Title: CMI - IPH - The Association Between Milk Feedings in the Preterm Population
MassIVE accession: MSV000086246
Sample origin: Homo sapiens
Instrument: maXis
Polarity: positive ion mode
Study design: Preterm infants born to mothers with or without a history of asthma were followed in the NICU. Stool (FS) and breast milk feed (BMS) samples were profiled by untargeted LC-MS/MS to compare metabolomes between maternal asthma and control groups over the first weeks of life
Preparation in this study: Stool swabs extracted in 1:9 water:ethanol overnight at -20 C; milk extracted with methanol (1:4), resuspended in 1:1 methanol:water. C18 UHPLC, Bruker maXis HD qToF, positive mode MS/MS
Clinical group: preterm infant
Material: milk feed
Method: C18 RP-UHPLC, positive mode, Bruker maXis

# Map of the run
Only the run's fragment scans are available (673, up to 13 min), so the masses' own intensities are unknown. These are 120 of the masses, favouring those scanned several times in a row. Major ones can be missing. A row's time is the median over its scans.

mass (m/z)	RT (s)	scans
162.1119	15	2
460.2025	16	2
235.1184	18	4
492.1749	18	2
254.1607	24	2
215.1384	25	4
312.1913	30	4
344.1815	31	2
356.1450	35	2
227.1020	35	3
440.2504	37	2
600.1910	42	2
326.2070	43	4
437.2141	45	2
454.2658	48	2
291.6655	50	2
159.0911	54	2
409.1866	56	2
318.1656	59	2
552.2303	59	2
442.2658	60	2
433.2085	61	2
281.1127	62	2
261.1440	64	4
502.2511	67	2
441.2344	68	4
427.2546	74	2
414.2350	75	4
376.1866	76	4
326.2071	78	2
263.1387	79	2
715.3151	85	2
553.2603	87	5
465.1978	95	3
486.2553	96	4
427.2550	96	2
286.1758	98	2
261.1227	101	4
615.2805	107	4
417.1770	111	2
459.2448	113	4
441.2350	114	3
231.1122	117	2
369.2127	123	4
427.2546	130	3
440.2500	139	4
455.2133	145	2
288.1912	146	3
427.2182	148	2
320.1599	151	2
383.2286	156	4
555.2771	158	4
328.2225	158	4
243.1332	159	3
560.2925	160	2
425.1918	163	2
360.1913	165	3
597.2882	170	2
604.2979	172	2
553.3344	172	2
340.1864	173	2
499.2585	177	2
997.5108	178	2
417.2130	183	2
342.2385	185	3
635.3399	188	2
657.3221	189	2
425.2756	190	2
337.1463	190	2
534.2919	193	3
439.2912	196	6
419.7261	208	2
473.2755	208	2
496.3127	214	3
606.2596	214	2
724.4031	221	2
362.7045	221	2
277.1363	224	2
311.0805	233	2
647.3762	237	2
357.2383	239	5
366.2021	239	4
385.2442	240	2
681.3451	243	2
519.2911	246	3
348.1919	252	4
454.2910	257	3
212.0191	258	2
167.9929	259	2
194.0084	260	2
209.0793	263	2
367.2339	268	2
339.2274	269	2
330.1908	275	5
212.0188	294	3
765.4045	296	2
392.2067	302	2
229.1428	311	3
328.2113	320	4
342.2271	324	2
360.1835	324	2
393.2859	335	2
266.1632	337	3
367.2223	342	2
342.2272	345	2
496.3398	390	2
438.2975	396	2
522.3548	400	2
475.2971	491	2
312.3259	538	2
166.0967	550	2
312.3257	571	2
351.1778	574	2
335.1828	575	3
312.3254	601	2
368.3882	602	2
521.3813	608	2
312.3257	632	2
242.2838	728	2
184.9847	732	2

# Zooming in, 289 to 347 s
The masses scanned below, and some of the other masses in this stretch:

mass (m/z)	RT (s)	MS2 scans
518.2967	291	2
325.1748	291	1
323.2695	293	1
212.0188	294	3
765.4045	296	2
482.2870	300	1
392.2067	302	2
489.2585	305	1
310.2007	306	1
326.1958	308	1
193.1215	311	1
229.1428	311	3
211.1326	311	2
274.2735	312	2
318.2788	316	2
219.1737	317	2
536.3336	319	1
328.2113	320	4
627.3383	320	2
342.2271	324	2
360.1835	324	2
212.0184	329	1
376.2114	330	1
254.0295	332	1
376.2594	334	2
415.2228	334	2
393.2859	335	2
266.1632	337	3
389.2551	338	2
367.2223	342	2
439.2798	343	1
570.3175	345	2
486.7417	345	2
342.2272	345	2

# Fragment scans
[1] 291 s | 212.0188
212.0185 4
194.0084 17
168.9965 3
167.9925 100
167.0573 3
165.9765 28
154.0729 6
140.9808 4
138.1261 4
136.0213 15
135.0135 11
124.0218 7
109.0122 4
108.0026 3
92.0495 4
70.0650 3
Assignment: Likely 2-(1,3-benzothiazol-2-ylsulfanyl)ethanol, OCCSc1nc2ccccc2s1 (C9H9NOS2, [M+H]+). (p = 0.72). Likely class: Benzothiazoles.
Candidates for C9H9NOS2 [M+H]+, with the chance of each: 2-(1,3-benzothiazol-2-ylsulfanyl)ethanol, OCCSc1nc2ccccc2s1: 72%; 1-(1,3-benzothiazol-2-ylsulfanyl)ethanol, CC(O)Sc1nc2ccccc2s1: 3%; 2-(2,1-benzothiazol-3-ylsulfanyl)ethanol, OCCSc1snc2ccccc12: 3%; not listed: 22%
Peaks: 124.0218 C6H6NS+ loss of C3H4OS; 135.0135 C7H5NS+•; 136.0213 C7H6NS+ loss of C2H4OS; 165.9765 C7H4NS2+ loss of C2H6O; 167.9925 C7H6NS2+ loss of C2H4O; 194.0084 C9H8NS2+ loss of H2O; 212.0185 C9H10NOS2+ (precursor)

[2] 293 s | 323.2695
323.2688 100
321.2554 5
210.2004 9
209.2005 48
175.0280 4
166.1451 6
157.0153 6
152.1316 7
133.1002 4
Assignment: Best ion formula, uncertain: C19H35N2O2+. This scan alone may not settle the call. (p = 0.74).
Peaks: 133.1002 C10H13+ loss of C9H22N2O2; 209.2005 C13H25N2+ loss of C6H10O2; 323.2688 C19H35N2O2+ (precursor)

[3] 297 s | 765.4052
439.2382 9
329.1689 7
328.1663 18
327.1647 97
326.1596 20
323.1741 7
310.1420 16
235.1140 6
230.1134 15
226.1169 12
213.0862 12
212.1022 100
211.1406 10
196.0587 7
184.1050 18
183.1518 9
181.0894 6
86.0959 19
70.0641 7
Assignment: Low-mass fragments fit 86.0959 C5H12N+, 70.0641 C4H8N+.

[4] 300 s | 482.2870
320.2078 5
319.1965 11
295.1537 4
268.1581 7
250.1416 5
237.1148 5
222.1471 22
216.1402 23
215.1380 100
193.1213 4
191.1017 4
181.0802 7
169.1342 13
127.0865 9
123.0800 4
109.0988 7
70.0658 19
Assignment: Low-mass fragments fit 127.0865 C6H11N2O+, 70.0658 C4H8N+.

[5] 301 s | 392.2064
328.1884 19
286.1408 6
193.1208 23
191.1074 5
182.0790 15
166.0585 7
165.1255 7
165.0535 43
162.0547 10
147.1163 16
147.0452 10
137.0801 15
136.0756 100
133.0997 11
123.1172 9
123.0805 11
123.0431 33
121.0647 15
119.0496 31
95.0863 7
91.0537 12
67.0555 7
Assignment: Likely formula C21H29NO6 ([M+H]+, ion C21H30NO6+). (p = 0.79). Likely class: Carboxylic acids and derivatives.
Peaks: 91.0537 C7H7+; 119.0496 C8H7O+; 121.0647 C8H9O+; 123.0431 C7H7O2+; 123.0805 C8H11O+; 123.1172 C9H15+; 133.0997 C10H13+; 136.0756 C8H10NO+; 147.1163 C11H15+; 162.0547 C9H8NO2+; 165.0535 C9H9O3+; 193.1208 C12H17O2+ loss of C9H13NO4; 328.1884 C20H26NO3+ loss of CH2O2 + H2O

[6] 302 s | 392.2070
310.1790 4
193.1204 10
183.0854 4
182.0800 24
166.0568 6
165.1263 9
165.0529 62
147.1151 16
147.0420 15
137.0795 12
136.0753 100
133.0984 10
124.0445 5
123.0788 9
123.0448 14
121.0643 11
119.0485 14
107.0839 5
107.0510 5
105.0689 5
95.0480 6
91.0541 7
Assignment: Likely formula C21H29NO6 ([M+H]+, ion C21H30NO6+). (p = 0.79). Likely class: Carboxylic acids and derivatives.
Peaks: 91.0541 C7H7+; 95.0480 C6H7O+; 105.0689 C8H9+; 119.0485 C8H7O+; 121.0643 C8H9O+; 136.0753 C8H10NO+; 165.1263 C11H17O+; 182.0800 C9H12NO3+; 193.1204 C12H17O2+ loss of C9H13NO4; 310.1790 C20H24NO2+

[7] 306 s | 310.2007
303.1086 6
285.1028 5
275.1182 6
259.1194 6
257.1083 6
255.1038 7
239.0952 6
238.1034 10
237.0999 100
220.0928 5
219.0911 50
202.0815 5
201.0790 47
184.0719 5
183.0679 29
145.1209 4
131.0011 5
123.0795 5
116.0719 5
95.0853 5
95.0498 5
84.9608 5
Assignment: Best ion formula, uncertain: C17H28NO4+. This ion alone may not settle the call. Some main peaks are unassigned, so the spectrum may be mixed.

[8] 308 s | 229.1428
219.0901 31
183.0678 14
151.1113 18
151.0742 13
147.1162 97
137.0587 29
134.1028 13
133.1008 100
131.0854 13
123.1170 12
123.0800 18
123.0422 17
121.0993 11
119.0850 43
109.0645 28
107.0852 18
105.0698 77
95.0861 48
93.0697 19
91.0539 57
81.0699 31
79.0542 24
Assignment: Likely formula C12H20O4 ([M+H]+, ion C12H21O4+). (p = 0.88).
Peaks: 79.0542 C6H7+ loss of C6H14O4; 81.0699 C6H9+ loss of C6H12O4; 91.0539 C7H7+; 93.0697 C7H9+ loss of C5H12O4; 95.0861 C7H11+ loss of C5H10O4; 105.0698 C8H9+; 107.0852 C8H11+ loss of C4H10O4; 109.0645 C7H9O+ loss of C5H12O3; 119.0850 C9H11+; 123.0800 C8H11O+ loss of C4H10O3; 123.1170 C9H15+ loss of C3H6O4; 131.0854 C10H11+; 133.1008 C10H13+; 147.1162 C11H15+; 151.0742 C9H11O2+; 151.1113 C10H15O+ loss of C2H6O3

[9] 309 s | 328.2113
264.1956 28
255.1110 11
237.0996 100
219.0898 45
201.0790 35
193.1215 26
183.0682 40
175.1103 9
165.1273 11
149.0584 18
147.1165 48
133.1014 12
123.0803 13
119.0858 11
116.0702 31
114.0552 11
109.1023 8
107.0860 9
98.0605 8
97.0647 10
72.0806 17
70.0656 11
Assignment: The ion is C17H30NO5+. This scan alone may not settle the call. (p = 0.97).
Peaks: 70.0656 C4H8N+; 72.0806 C4H10N+; 97.0647 C6H9O+; 98.0605 C5H8NO+; 107.0860 C8H11+; 114.0552 C5H8NO2+; 116.0702 C5H10NO2+; 119.0858 C9H11+; 123.0803 C8H11O+; 133.1014 C10H13+ loss of C7H17NO5; 147.1165 C11H15+ loss of C6H15NO5; 149.0584 C9H9O2+; 165.1273 C11H17O+ loss of C6H13NO4; 175.1103 C12H15O+; 193.1215 C12H17O2+ loss of C5H13NO3; 264.1956 C16H26NO2+ loss of CH2O2 + H2O

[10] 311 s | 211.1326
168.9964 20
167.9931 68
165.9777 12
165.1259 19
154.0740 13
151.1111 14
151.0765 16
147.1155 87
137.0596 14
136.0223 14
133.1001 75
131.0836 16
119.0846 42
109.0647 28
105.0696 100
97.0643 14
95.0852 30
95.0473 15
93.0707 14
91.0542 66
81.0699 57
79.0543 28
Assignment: Elutes with scan 8, and the two masses fit one molecule, C12H20O4, as [M+H]+ there and [M+H-H2O]+ here. From this scan alone: Losses from the precursor: CH2O2 to 165.1259, C2H4O2 to 151.1111, CH2O2 + H2O to 147.1155. Low-mass fragments fit 147.1155 C11H15+, 133.1001 C10H13+, 119.0846 C9H11+, 109.0647 C7H9O+, 105.0696 C8H9+, 95.0852 C7H11+, 91.0542 C7H7+, 81.0699 C6H9+, 79.0543 C6H7+.

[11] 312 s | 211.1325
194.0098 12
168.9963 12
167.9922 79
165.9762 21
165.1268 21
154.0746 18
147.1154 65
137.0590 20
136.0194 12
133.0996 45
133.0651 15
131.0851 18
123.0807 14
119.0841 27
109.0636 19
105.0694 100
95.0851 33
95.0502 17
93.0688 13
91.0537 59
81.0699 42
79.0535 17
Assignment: Comes out with scan 8, and together they fit one molecule, C12H20O4, as [M+H]+ there and [M+H-H2O]+ here. The ion is then C12H19O3+.
Candidates for C12H18O3 [M+H]+, with the chance of each: Jasmonic acid, CCC=CCC1C(=O)CCC1CC(=O)O: 31%; not listed: 69%
Peaks: 79.0535 C6H7+ loss of C6H12O3; 81.0699 C6H9+ loss of C6H10O3; 91.0537 C7H7+ loss of C5H12O3; 93.0688 C7H9+ loss of C5H10O3; 95.0851 C7H11+ loss of C5H8O3; 105.0694 C8H9+ loss of C4H10O3; 109.0636 C7H9O+ loss of C5H10O2; 119.0841 C9H11+ loss of C3H8O3; 123.0807 C8H11O+ loss of C4H8O2; 131.0851 C10H11+; 133.0651 C9H9O+; 137.0590 C8H9O2+ loss of C4H10O; 147.1154 C11H15+ loss of CH2O2 + H2O; 165.1268 C11H17O+ loss of CH2O2

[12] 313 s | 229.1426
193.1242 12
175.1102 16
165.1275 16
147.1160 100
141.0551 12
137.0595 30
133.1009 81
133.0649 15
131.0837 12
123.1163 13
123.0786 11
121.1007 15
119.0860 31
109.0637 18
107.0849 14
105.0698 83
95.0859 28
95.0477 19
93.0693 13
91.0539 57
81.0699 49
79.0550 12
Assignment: Likely formula C12H20O4 ([M+H]+, ion C12H21O4+). (p = 0.90).
Peaks: 79.0550 C6H7+ loss of C6H14O4; 81.0699 C6H9+ loss of C6H12O4; 91.0539 C7H7+; 93.0693 C7H9+ loss of C5H12O4; 95.0859 C7H11+ loss of C5H10O4; 105.0698 C8H9+; 107.0849 C8H11+ loss of C4H10O4; 109.0637 C7H9O+ loss of C5H12O3; 119.0860 C9H11+; 121.1007 C9H13+ loss of C3H8O4; 123.1163 C9H15+ loss of C3H6O4; 133.0649 C9H9O+; 133.1009 C10H13+; 141.0551 C7H9O3+ loss of C5H12O; 147.1160 C11H15+; 165.1275 C11H17O+ loss of CH2O2 + H2O; 175.1102 C12H15O+ loss of 3 H2O

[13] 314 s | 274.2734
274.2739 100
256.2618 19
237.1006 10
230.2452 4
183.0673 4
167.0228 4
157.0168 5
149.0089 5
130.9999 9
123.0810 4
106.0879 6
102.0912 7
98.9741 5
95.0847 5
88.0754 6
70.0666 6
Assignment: [M+H]+ of C16H35NO2; a weak lead is Lauryldiethanolamine, CCCCCCCCCCCCN(CCO)CCO or something close to it.

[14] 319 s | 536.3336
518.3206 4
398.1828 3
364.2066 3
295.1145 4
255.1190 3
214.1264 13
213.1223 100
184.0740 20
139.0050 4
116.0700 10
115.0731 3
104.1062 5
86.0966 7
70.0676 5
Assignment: Best ion formula, uncertain: C28H46N3O7+. (p = 0.68).
Peaks: 86.0966 C5H12N+; 104.1062 C5H14NO+; 116.0700 C5H10NO2+; 213.1223 C10H17N2O3+; 518.3206 C28H44N3O6+ loss of H2O

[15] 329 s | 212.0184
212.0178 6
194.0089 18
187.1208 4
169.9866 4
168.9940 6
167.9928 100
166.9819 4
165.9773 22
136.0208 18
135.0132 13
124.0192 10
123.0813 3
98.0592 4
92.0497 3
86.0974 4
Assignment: Likely 2-(1,3-benzothiazol-2-ylsulfanyl)ethanol, OCCSc1nc2ccccc2s1 (C9H9NOS2, [M+H]+). (p = 0.72). Likely class: Benzothiazoles.
Candidates for C9H9NOS2 [M+H]+, with the chance of each: 2-(1,3-benzothiazol-2-ylsulfanyl)ethanol, OCCSc1nc2ccccc2s1: 72%; 1-(1,3-benzothiazol-2-ylsulfanyl)ethanol, CC(O)Sc1nc2ccccc2s1: 3%; 2-(2,1-benzothiazol-3-ylsulfanyl)ethanol, OCCSc1snc2ccccc12: 3%; not listed: 22%
Peaks: 135.0132 C7H5NS+•; 136.0208 C7H6NS+ loss of C2H4OS; 165.9773 C7H4NS2+ loss of C2H6O; 167.9928 C7H6NS2+ loss of C2H4O; 194.0089 C9H8NS2+ loss of H2O; 212.0178 C9H10NOS2+ (precursor)

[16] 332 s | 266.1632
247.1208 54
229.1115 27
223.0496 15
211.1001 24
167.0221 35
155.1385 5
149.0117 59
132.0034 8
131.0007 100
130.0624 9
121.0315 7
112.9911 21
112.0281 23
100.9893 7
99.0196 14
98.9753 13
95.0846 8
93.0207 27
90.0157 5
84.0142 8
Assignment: Probably not a sample metabolite as such: calcium adduct ion, CaC10H28NO4+. (p = 0.52)

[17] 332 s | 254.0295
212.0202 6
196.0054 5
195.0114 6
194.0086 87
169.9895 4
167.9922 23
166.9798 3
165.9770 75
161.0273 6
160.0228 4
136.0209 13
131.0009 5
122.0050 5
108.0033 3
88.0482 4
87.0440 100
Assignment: Tentatively 2-(1,3-benzothiazol-2-ylsulfanyl)ethyl acetate, CC(=O)OCCSc1nc2ccccc2s1 (C11H11NO2S2, [M+H]+). (p = 0.69). Likely class: Benzothiazoles.
Candidates for C11H11NO2S2 [M+H]+, with the chance of each: 2-(1,3-benzothiazol-2-ylsulfanyl)ethyl acetate, CC(=O)OCCSc1nc2ccccc2s1: 69%; not listed: 31%
Peaks: 87.0440 C4H7O2+ loss of C7H5NS2; 122.0050 C6H4NS+ loss of C5H8O2S; 136.0209 C7H6NS+ loss of C4H6O2S; 165.9770 C7H4NS2+ loss of C4H8O2; 167.9922 C7H6NS2+ loss of C4H6O2; 194.0086 C9H8NS2+ loss of C2H4O2; 212.0202 C9H10NOS2+ loss of C2H2O

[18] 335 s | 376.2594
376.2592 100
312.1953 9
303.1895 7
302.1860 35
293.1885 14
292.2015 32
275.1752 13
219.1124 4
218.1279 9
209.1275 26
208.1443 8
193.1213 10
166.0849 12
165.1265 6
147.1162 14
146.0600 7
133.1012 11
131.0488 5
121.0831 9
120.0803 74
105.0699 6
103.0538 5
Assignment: Tentatively CC(C)(C)C(=O)Nc1cc(NC(=O)C(C)(C)C)cc(NC(=O)C(C)(C)C)c1 (C21H33N3O3, [M+H]+). (p = 0.56).
Candidates for C21H33N3O3 [M+H]+, with the chance of each: CC(C)(C)C(=O)Nc1cc(NC(=O)C(C)(C)C)cc(NC(=O)C(C)(C)C)c1: 56%; CC(=O)C(C)(C)Nc1cc(NC(C)(C)C(C)=O)cc(NC(C)(C)C(C)=O)c1: 3%; not listed: 41%
Peaks: 103.0538 C8H7+; 105.0699 C8H9+; 120.0803 C8H10N+; 131.0488 C9H7O+; 133.1012 C10H13+; 146.0600 C9H8NO+; 147.1162 C11H15+; 165.1265 C11H17O+; 166.0849 C9H12NO2+; 193.1213 C12H17O2+ loss of C9H17N3O; 208.1443 C11H18N3O+ loss of C10H16O2; 209.1275 C11H17N2O2+ loss of C10H17NO; 218.1279 C12H16N3O+ loss of C9H18O2; 219.1124 C12H15N2O2+ loss of C9H19NO; 275.1752 C16H23N2O2+ loss of C5H11NO; 292.2015 C16H26N3O2+ loss of C5H8O; 302.1860 C17H24N3O2+ loss of C4H10O; 312.1953 C20H26NO2+; 376.2592 C21H34N3O3+ (precursor)

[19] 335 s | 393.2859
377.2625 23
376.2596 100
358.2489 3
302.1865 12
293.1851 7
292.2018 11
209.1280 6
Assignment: Elutes with scan 18, and together they fit one molecule, C21H33N3O3, as [M+H]+ there and [M+NH4]+ here. Tentatively CC(C)(C)C(=O)Nc1cc(NC(=O)C(C)(C)C)cc(NC(=O)C(C)(C)C)c1 (C21H33N3O3, [M+NH4]+). (p = 0.67). Likely class: Benzene and substituted derivatives.
Candidates for C21H33N3O3 [M+NH4]+, with the chance of each: CC(C)(C)C(=O)Nc1cc(NC(=O)C(C)(C)C)cc(NC(=O)C(C)(C)C)c1: 67%; N-[3,5-bis(2-methylbutanoylamino)phenyl]-2-methylbutanamide, CCC(C)C(=O)Nc1cc(NC(=O)C(C)CC)cc(NC(=O)C(C)CC)c1: 5%; not listed: 28%
Peaks: 209.1280 C11H17N2O2+ loss of C10H20N2O; 292.2018 C16H26N3O2+ loss of C5H11NO; 293.1851 C16H25N2O3+ loss of C5H12N2; 302.1865 C19H26O3+•; 376.2596 C21H34N3O3+ loss of NH3

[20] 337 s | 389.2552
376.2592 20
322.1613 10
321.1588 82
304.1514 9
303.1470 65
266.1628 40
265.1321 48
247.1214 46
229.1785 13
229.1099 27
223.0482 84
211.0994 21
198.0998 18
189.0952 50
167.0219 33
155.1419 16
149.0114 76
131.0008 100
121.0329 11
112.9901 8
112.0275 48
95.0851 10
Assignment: Low-mass fragments fit 95.0851 C7H11+.

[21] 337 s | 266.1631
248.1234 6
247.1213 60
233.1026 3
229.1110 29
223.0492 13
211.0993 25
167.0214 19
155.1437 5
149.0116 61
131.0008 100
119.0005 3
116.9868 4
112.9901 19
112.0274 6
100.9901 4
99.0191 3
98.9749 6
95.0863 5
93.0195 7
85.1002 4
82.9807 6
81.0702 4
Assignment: Probably not a sample metabolite as such: calcium adduct ion, CaC10H28NO4+. (p = 0.52)

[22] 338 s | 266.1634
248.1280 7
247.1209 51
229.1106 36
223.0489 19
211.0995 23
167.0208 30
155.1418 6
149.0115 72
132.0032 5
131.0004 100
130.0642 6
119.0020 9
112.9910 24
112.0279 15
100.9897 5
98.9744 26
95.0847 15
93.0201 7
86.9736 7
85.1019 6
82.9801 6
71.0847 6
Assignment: Probably not a sample metabolite as such: calcium adduct ion, CaC10H28NO4+. (p = 0.52)

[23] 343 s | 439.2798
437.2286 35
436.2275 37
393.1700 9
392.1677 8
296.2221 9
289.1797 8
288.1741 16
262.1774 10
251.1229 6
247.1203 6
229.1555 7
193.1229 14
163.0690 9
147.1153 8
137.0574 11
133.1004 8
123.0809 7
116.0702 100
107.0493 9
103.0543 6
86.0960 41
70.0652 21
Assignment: Best ion formula, uncertain: C23H39N2O6+. (p = 0.54).
Peaks: 70.0652 C4H8N+; 86.0960 C5H12N+; 103.0543 C8H7+; 107.0493 C7H7O+; 116.0702 C5H10NO2+; 123.0809 C8H11O+; 133.1004 C10H13+; 147.1153 C11H15+; 251.1229 C9H19N2O6+ loss of C14H20; 289.1797 C18H25O3+ loss of C5H14N2O3; 296.2221 C17H30NO3+ loss of C6H9NO3

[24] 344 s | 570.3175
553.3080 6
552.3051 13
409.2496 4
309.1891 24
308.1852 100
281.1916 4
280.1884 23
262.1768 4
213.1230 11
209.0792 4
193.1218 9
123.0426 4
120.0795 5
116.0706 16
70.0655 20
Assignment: Losses from the precursor: H2O to 552.3051. Low-mass fragments fit 116.0706 C5H10NO2+, 70.0655 C4H8N+. Ranked ion formulas (unconfirmed): C31H44N3O7+, score 0.17.

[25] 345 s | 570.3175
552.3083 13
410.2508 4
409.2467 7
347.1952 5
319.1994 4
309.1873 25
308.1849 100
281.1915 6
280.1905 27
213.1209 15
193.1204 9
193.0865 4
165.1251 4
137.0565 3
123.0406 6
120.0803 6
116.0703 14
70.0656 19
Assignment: Losses from the precursor: H2O to 552.3083. Low-mass fragments fit 120.0803 C8H10N+, 116.0703 C5H10NO2+, 70.0656 C4H8N+.

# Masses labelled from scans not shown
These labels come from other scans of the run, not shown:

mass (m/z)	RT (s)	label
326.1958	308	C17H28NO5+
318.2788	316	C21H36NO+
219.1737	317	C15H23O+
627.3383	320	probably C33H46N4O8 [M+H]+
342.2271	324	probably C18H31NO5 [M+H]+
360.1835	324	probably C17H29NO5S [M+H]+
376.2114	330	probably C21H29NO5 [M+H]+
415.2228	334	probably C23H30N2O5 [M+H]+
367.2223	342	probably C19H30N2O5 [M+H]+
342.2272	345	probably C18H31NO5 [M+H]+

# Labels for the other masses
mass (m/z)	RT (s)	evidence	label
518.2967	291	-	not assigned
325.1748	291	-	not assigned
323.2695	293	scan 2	tentatively C19H35N2O2+
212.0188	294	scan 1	likely 2-(1,3-benzothiazol-2-ylsulfanyl)ethanol, C9H9NOS2 [M+H]+, usually a lab contaminant
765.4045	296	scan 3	not assigned
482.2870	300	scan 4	not assigned
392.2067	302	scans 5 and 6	probably C21H29NO6 [M+H]+
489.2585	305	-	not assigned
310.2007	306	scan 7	tentatively C17H28NO4+ (the spectrum may be mixed)
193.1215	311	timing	probably [M+H-2H2O]+ of the molecule that gives 229.1428 (C12H20O4)
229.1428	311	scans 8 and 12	probably C12H20O4 [M+H]+
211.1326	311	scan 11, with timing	probably [M+H-H2O]+ of the molecule that gives 229.1428 (C12H20O4)
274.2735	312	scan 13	tentatively Lauryldiethanolamine or an isomer, C16H35NO2 [M+H]+, usually a lab contaminant
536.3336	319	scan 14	tentatively C28H46N3O7+
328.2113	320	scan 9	probably C17H30NO5+
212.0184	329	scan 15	likely 2-(1,3-benzothiazol-2-ylsulfanyl)ethanol, C9H9NOS2 [M+H]+, usually a lab contaminant
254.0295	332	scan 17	tentatively 2-(1,3-benzothiazol-2-ylsulfanyl)ethyl acetate, C11H11NO2S2 [M+H]+
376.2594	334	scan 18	tentatively CC(C)(C)C(=O)Nc1cc(NC(=O)C(C)(C)C)cc(NC(=O)C(C)(C)C)c1, C21H33N3O3 [M+H]+, usually a lab contaminant
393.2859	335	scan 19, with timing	probably [M+NH4]+ of the molecule that gives 376.2594 (C21H33N3O3), usually a lab contaminant
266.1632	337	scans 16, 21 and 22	probably a calcium adduct ion
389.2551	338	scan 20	not assigned
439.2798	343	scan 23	tentatively C23H39N2O6+
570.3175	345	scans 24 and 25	not assigned
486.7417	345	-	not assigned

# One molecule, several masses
- At 311 s, 3 masses probably come from one molecule, C12H20O4: 229.1428 [M+H]+, 211.1326 [M+H-H2O]+ and 193.1215 [M+H-2H2O]+.
- At 334 s, 2 masses probably come from one molecule, tentatively CC(C)(C)C(=O)Nc1cc(NC(=O)C(C)(C)C)cc(NC(=O)C(C)(C)C)c1 (C21H33N3O3), usually a lab contaminant: 376.2594 [M+H]+ and 393.2859 [M+NH4]+.